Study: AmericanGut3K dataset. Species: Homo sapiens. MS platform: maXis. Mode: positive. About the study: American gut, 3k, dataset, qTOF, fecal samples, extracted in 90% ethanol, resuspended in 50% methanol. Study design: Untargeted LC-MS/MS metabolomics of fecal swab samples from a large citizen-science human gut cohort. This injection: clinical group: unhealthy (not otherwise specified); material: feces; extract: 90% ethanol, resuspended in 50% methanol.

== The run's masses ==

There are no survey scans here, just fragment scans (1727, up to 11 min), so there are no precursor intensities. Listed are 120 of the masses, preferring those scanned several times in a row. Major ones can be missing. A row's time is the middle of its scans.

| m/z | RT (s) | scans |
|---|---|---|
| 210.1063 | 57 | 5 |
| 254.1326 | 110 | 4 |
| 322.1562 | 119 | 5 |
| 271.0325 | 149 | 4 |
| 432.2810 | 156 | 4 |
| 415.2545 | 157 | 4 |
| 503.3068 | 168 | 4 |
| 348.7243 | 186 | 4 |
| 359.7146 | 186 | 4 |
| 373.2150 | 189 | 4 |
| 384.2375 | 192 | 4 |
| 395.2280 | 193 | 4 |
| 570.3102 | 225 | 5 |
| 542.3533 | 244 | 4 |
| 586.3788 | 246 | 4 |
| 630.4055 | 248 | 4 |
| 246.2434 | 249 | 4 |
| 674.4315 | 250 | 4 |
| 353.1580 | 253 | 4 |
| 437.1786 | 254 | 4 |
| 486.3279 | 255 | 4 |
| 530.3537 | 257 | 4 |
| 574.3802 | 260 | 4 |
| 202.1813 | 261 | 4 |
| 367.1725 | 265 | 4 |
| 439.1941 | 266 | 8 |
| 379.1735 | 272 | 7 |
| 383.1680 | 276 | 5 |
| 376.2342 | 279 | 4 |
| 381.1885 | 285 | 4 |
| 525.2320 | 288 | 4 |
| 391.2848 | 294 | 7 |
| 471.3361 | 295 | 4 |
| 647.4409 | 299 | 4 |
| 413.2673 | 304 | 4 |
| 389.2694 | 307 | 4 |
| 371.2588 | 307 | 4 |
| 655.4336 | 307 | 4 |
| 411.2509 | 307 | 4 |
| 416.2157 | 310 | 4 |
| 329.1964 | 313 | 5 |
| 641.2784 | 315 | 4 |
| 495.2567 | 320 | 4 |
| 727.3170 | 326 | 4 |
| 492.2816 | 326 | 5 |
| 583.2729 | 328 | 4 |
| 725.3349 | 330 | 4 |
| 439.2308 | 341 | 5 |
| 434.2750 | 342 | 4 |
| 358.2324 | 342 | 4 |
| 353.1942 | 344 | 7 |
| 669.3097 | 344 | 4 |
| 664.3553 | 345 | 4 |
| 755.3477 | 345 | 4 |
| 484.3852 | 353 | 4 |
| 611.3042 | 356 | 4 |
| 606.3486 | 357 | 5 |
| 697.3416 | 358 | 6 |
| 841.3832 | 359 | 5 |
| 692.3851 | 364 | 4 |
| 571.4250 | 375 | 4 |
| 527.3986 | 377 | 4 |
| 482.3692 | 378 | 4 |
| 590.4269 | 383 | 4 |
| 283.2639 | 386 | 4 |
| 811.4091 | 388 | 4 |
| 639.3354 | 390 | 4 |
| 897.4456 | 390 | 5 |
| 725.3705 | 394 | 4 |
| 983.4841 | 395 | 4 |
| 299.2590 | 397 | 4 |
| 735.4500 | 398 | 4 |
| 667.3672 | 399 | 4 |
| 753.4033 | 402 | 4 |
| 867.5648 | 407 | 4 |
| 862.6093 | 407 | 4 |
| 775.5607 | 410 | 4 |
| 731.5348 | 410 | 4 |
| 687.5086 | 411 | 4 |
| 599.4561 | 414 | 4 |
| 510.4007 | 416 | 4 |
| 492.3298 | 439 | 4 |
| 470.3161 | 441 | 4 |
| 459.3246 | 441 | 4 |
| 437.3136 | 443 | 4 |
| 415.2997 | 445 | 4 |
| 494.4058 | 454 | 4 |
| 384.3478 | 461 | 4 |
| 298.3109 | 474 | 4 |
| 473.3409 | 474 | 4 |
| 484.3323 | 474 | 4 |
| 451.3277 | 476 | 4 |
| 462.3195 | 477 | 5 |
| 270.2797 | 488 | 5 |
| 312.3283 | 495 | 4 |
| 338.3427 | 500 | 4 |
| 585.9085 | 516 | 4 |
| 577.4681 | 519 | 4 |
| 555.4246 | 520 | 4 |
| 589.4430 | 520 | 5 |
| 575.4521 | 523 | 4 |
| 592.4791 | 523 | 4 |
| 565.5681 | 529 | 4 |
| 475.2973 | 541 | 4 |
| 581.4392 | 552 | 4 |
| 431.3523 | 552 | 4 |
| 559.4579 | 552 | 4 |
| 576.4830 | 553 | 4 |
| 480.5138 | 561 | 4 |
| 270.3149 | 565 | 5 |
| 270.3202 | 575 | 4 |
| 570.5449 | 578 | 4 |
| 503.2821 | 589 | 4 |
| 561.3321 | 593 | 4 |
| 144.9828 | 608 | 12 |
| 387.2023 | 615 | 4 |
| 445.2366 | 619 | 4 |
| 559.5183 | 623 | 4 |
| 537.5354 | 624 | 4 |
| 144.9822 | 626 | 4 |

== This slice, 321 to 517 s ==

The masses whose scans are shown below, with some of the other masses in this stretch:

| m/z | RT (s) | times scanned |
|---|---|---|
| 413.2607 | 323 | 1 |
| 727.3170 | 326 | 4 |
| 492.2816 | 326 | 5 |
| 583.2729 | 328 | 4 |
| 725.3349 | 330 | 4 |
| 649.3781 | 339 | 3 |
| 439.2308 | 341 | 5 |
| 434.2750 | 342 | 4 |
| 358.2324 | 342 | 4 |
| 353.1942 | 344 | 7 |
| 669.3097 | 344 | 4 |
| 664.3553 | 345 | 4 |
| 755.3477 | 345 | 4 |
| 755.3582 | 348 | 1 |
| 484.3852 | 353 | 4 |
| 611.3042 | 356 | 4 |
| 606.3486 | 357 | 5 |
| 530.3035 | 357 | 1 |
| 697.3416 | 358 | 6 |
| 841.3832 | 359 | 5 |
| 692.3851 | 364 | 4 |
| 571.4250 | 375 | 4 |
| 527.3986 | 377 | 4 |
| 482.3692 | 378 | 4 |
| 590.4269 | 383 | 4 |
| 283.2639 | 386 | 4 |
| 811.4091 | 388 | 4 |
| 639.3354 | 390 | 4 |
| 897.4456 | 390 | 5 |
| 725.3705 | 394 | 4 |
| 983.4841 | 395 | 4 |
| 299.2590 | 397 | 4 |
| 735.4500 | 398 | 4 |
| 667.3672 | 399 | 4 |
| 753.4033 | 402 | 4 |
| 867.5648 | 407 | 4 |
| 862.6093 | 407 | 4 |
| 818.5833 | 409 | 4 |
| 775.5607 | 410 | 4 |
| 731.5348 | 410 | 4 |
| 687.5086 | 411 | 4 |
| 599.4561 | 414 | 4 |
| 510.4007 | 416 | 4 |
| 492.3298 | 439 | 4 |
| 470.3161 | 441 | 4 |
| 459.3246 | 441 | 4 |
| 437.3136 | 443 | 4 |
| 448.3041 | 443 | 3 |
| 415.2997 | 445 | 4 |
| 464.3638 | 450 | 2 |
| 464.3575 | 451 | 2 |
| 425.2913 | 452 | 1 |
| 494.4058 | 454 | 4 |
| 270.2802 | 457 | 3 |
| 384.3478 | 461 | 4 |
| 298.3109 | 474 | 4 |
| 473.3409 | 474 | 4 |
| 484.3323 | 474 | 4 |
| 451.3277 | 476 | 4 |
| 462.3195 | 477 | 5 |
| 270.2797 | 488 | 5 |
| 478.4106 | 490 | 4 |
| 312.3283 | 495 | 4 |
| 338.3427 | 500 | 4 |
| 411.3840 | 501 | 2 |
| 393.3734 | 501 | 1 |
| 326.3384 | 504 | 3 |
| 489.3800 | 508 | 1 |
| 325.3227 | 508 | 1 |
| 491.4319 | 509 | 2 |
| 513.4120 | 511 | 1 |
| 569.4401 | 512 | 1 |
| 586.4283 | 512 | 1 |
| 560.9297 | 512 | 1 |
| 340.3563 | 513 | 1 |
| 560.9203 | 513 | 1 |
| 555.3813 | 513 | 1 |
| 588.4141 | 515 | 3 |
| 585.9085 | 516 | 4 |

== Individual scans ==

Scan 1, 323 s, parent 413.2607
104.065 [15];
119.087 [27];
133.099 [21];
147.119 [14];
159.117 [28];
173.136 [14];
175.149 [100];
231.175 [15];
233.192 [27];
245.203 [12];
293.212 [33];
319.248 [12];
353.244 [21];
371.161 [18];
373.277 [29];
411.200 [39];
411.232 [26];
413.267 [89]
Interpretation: Fragments with one fitting formula: 159.117 C12H15+. No confident formula. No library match.

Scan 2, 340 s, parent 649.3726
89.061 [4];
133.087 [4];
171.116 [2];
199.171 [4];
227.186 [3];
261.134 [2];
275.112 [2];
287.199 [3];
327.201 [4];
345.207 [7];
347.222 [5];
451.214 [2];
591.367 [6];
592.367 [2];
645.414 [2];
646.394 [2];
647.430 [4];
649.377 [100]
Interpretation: Best ion formula, uncertain: C30H58NaO13+. A better scan would help confirm this.

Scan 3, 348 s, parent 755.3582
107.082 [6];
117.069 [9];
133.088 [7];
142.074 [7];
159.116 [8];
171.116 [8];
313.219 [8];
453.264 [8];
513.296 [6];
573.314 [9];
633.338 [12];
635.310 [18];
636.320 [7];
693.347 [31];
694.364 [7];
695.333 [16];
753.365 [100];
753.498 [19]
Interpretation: Neutral losses: C2H4O2 to 695.333. Fragments with one fitting formula: 171.116 C13H15+, 159.116 C12H15+, 117.069 C9H9+. No confident formula. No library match.

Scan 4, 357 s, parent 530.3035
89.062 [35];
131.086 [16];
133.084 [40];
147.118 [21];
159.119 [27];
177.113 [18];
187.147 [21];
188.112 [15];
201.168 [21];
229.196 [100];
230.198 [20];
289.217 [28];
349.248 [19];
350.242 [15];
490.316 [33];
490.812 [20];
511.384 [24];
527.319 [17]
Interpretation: Neutral losses: C6H12O6 to 350.242. Fragments with one fitting formula: 131.086 C10H11+. No confident formula. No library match.

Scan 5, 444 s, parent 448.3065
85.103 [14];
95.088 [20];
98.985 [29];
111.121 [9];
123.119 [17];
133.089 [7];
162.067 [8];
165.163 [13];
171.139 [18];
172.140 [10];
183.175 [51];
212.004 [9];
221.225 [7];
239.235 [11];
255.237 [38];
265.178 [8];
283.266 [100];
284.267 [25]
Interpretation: Best ion formula, uncertain: C26H42NO5+. A better scan would help confirm this. Some main peaks are unassigned, so the spectrum may be mixed.

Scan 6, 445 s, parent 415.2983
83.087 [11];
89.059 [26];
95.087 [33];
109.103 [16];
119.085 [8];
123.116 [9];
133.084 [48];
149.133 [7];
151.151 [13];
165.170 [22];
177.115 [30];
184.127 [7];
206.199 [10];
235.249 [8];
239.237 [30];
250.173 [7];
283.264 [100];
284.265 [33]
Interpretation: Fragments with one fitting formula: 149.133 C11H17+, 123.116 C9H15+, 119.085 C9H11+, 89.059 C4H9O2+. Commonly read as 89.059 (polyethylene glycol unit), though other structures fit. No confident formula. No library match.

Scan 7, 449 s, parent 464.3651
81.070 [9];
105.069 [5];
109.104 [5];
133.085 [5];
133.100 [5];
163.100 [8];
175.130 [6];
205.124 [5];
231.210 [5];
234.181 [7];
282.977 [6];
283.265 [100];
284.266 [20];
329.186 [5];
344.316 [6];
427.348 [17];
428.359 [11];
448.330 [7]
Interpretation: Fragments with one fitting formula: 105.069 C8H9+, 81.070 C6H9+. No confident formula. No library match.

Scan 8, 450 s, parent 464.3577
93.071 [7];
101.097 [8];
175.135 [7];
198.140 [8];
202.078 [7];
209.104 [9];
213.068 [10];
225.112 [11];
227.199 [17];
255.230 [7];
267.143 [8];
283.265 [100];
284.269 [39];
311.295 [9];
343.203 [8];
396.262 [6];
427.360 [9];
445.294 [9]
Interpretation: Best ion formula, uncertain: C24H50NO7+. A better scan would help confirm this.

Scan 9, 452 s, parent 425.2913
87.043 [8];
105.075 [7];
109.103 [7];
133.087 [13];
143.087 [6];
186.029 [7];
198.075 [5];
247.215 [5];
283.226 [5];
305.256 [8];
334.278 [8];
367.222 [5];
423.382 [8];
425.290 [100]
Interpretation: Best ion formula, uncertain: C24H41O6+. A better scan would help confirm this.

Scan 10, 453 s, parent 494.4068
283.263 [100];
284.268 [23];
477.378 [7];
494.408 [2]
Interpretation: The ion is C26H56NO7+. Some main peaks are unassigned, so the spectrum may be mixed.

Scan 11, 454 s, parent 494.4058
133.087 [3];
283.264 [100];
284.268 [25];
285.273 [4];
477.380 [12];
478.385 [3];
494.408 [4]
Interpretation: The ion is C26H56NO7+. Some main peaks are unassigned, so the spectrum may be mixed.

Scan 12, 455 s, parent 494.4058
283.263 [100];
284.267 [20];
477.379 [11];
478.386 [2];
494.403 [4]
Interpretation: The ion is C26H56NO7+. Some main peaks are unassigned, so the spectrum may be mixed.

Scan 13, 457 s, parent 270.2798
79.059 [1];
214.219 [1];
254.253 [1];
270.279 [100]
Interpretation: Best ion formula, uncertain: C17H36NO+.

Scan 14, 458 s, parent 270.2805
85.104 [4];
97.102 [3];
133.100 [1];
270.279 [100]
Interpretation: Best ion formula, uncertain: C17H36NO+. A better scan would help confirm this.

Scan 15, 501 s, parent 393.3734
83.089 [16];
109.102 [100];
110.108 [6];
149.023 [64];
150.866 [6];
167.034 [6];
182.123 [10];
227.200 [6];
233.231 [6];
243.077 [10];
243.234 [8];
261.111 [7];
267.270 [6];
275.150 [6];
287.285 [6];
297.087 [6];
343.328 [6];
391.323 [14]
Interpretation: Best ion formula, uncertain: C26H49O2+. A better scan would help confirm this.

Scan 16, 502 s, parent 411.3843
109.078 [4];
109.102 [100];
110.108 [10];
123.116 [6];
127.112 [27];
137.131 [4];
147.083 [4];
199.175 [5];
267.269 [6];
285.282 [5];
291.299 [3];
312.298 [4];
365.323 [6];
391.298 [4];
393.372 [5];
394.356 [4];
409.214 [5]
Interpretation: The ion is C26H51O3+. A better scan would help confirm this.

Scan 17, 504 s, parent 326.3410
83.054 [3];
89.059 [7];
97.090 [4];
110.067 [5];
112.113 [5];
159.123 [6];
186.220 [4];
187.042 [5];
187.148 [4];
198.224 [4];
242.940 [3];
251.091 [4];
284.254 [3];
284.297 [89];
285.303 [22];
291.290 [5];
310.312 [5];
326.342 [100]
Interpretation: The ion is C21H44NO+. A better scan would help confirm this.

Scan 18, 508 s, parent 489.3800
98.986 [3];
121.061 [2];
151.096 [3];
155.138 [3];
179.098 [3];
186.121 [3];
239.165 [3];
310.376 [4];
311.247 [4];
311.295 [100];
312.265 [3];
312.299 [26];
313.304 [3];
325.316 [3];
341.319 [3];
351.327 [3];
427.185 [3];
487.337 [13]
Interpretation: The ion is C27H53O7+. A better scan would help confirm this.
Annotated peaks:
311.295: C20H39O2+

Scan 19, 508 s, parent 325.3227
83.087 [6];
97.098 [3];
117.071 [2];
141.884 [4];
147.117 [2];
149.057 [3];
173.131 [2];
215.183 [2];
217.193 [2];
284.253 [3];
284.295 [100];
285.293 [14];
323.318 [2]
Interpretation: Best ion formula, uncertain: C20H41N2O+. A better scan would help confirm this.
Annotated peaks:
284.295: C18H38NO+

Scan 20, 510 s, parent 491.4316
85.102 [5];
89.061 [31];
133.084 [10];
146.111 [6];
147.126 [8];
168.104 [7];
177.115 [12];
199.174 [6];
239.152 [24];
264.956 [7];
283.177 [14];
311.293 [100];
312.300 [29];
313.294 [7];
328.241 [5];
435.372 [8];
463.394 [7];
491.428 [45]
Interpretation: The ion is C28H59O6+. A better scan would help confirm this. Some main peaks are unassigned, so the spectrum may be mixed.

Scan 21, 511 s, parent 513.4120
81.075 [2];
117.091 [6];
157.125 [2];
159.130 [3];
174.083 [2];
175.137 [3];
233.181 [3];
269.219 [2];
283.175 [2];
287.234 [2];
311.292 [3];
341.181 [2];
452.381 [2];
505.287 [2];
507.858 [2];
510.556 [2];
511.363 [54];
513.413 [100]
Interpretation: Best ion formula, uncertain: C28H58NaO6+. This ion alone may not settle the call.

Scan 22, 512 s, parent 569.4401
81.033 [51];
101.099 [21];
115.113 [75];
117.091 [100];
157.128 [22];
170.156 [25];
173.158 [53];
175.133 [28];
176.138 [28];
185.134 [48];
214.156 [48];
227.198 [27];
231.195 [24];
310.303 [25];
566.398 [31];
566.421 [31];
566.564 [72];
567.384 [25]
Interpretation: Best ion formula, uncertain: C33H61O7+.

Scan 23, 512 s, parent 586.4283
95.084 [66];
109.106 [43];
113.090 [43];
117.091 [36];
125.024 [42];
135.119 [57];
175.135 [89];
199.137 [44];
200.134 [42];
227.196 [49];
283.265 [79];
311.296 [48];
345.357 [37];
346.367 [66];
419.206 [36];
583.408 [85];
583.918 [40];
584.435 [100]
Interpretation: Fragments with one fitting formula: 125.024 C6H5O3+. No confident formula. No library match.

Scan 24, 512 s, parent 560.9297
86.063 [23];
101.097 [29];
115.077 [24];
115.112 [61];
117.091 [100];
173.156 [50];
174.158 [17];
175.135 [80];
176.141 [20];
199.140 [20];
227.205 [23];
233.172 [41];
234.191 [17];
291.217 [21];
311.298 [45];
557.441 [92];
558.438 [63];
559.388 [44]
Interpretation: Fragments with one fitting formula: 115.112 C7H15O+, 101.097 C6H13O+. No confident formula. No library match.

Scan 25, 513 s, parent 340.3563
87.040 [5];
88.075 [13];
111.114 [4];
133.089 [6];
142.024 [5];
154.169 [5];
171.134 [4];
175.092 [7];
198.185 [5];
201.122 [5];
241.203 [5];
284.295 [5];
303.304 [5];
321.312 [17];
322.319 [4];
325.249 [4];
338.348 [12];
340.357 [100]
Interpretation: The ion is C22H46NO+. A better scan would help confirm this.

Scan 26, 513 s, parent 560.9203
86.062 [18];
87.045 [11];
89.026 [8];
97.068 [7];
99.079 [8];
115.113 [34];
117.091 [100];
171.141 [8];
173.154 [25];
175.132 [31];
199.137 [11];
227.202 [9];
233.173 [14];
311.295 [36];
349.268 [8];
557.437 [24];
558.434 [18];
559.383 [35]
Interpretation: Fragments with one fitting formula: 117.091 C6H13O2+. No confident formula. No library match.

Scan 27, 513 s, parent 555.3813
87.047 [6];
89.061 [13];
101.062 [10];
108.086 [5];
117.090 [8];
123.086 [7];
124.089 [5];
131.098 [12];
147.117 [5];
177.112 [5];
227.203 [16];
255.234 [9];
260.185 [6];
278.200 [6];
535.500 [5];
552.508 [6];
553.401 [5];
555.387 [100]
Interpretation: Fragments with one fitting formula: 147.117 C11H15+. No confident formula. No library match.

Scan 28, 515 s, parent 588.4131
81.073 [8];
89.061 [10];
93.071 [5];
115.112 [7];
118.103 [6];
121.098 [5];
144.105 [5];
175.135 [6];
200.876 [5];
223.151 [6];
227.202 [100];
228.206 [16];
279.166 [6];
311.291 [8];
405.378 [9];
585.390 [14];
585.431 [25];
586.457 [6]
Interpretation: Best ion formula, uncertain: C31H58NO9+. A better scan would help confirm this.

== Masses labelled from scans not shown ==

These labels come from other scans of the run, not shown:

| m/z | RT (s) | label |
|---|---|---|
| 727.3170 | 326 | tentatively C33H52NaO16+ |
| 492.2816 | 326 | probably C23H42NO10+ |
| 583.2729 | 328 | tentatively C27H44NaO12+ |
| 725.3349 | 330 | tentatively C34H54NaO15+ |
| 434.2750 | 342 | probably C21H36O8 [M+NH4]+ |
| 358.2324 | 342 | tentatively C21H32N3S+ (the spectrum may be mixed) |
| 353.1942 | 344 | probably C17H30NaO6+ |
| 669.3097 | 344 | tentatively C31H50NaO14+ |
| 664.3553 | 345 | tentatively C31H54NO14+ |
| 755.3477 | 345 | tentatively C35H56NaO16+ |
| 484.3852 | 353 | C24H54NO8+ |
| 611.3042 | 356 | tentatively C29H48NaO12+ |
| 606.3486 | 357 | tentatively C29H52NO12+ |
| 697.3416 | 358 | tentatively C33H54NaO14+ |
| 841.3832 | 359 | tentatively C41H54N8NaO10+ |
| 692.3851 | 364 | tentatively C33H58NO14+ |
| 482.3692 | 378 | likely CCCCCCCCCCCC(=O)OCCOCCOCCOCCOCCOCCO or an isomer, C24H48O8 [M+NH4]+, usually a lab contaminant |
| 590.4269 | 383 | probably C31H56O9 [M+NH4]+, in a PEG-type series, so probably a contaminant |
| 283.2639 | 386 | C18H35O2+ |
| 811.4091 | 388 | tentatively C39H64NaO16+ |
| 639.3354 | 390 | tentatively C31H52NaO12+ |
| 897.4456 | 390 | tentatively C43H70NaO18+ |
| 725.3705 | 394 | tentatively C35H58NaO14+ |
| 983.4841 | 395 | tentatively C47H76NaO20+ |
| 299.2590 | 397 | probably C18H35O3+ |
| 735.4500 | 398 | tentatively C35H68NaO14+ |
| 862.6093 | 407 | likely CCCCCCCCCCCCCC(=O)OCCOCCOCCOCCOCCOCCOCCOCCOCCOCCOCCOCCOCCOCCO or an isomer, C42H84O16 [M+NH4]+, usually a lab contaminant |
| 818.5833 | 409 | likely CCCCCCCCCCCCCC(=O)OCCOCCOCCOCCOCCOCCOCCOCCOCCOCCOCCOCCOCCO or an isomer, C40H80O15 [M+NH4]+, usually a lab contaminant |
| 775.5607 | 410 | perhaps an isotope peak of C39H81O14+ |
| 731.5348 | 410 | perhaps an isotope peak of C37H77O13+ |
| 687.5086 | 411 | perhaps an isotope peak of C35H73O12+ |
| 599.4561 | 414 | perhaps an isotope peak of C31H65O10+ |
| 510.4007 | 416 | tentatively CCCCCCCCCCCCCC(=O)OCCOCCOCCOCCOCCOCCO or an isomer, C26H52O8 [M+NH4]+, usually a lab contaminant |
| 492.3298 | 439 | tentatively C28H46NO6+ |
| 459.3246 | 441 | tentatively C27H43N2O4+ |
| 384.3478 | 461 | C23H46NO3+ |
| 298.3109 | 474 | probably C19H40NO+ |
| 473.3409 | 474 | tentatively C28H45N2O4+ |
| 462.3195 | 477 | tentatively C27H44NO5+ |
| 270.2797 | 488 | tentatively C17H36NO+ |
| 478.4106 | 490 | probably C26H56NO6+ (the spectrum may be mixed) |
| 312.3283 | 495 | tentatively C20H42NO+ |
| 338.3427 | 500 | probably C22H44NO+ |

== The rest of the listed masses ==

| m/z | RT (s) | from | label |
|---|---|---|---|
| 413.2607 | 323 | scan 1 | unlabelled |
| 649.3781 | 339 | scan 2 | tentatively C30H58NaO13+ |
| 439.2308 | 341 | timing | probably [M+Na]+ of the molecule that gives 434.2750 (C21H36O8) |
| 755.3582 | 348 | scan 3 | unlabelled |
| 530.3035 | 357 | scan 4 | unlabelled |
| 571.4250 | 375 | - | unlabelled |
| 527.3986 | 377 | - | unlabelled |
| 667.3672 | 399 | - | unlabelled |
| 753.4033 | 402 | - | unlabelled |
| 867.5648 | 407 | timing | probably [M+Na]+ of the molecule that gives 862.6093 (C42H84O16), usually a lab contaminant |
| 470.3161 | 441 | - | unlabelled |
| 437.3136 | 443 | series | probably a PEG-type polymer or detergent, one of a series 44.026 Da apart in neutral mass |
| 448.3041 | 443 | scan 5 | tentatively C26H42NO5+ (the spectrum may be mixed) |
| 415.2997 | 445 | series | probably a PEG-type polymer or detergent, one of a series 44.026 Da apart in neutral mass |
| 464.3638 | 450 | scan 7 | unlabelled |
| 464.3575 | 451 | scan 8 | tentatively C24H50NO7+ |
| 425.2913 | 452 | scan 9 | tentatively C24H41O6+ |
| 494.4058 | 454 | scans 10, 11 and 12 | probably C26H56NO7+ (the spectrum may be mixed) |
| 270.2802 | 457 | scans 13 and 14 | tentatively C17H36NO+ |
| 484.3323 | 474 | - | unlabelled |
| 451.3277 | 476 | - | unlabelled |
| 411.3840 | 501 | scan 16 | probably C26H51O3+ |
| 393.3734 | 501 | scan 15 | tentatively C26H49O2+ |
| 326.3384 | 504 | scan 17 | probably C21H44NO+ |
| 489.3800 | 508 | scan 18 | probably C27H53O7+ |
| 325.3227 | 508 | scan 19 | tentatively C20H41N2O+ |
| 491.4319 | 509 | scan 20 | probably C28H59O6+ (the spectrum may be mixed) |
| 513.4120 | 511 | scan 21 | tentatively C28H58NaO6+ |
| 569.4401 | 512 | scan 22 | tentatively C33H61O7+ |
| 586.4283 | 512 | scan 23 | unlabelled |
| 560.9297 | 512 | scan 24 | unlabelled |
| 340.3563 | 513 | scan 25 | probably C22H46NO+ |
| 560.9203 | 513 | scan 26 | unlabelled |
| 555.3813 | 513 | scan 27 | unlabelled |
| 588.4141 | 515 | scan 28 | tentatively C31H58NO9+ |
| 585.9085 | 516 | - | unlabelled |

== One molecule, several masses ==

- At 342 s, 2 masses probably come from one molecule, C21H36O8: 434.2750 [M+NH4]+ and 439.2308 [M+Na]+.
- At 407 s, 2 masses probably come from one molecule, likely CCCCCCCCCCCCCC(=O)OCCOCCOCCOCCOCCOCCOCCOCCOCCOCCOCCOCCOCCOCCO or an isomer (C42H84O16), usually a lab contaminant: 862.6093 [M+NH4]+ and 867.5648 [M+Na]+.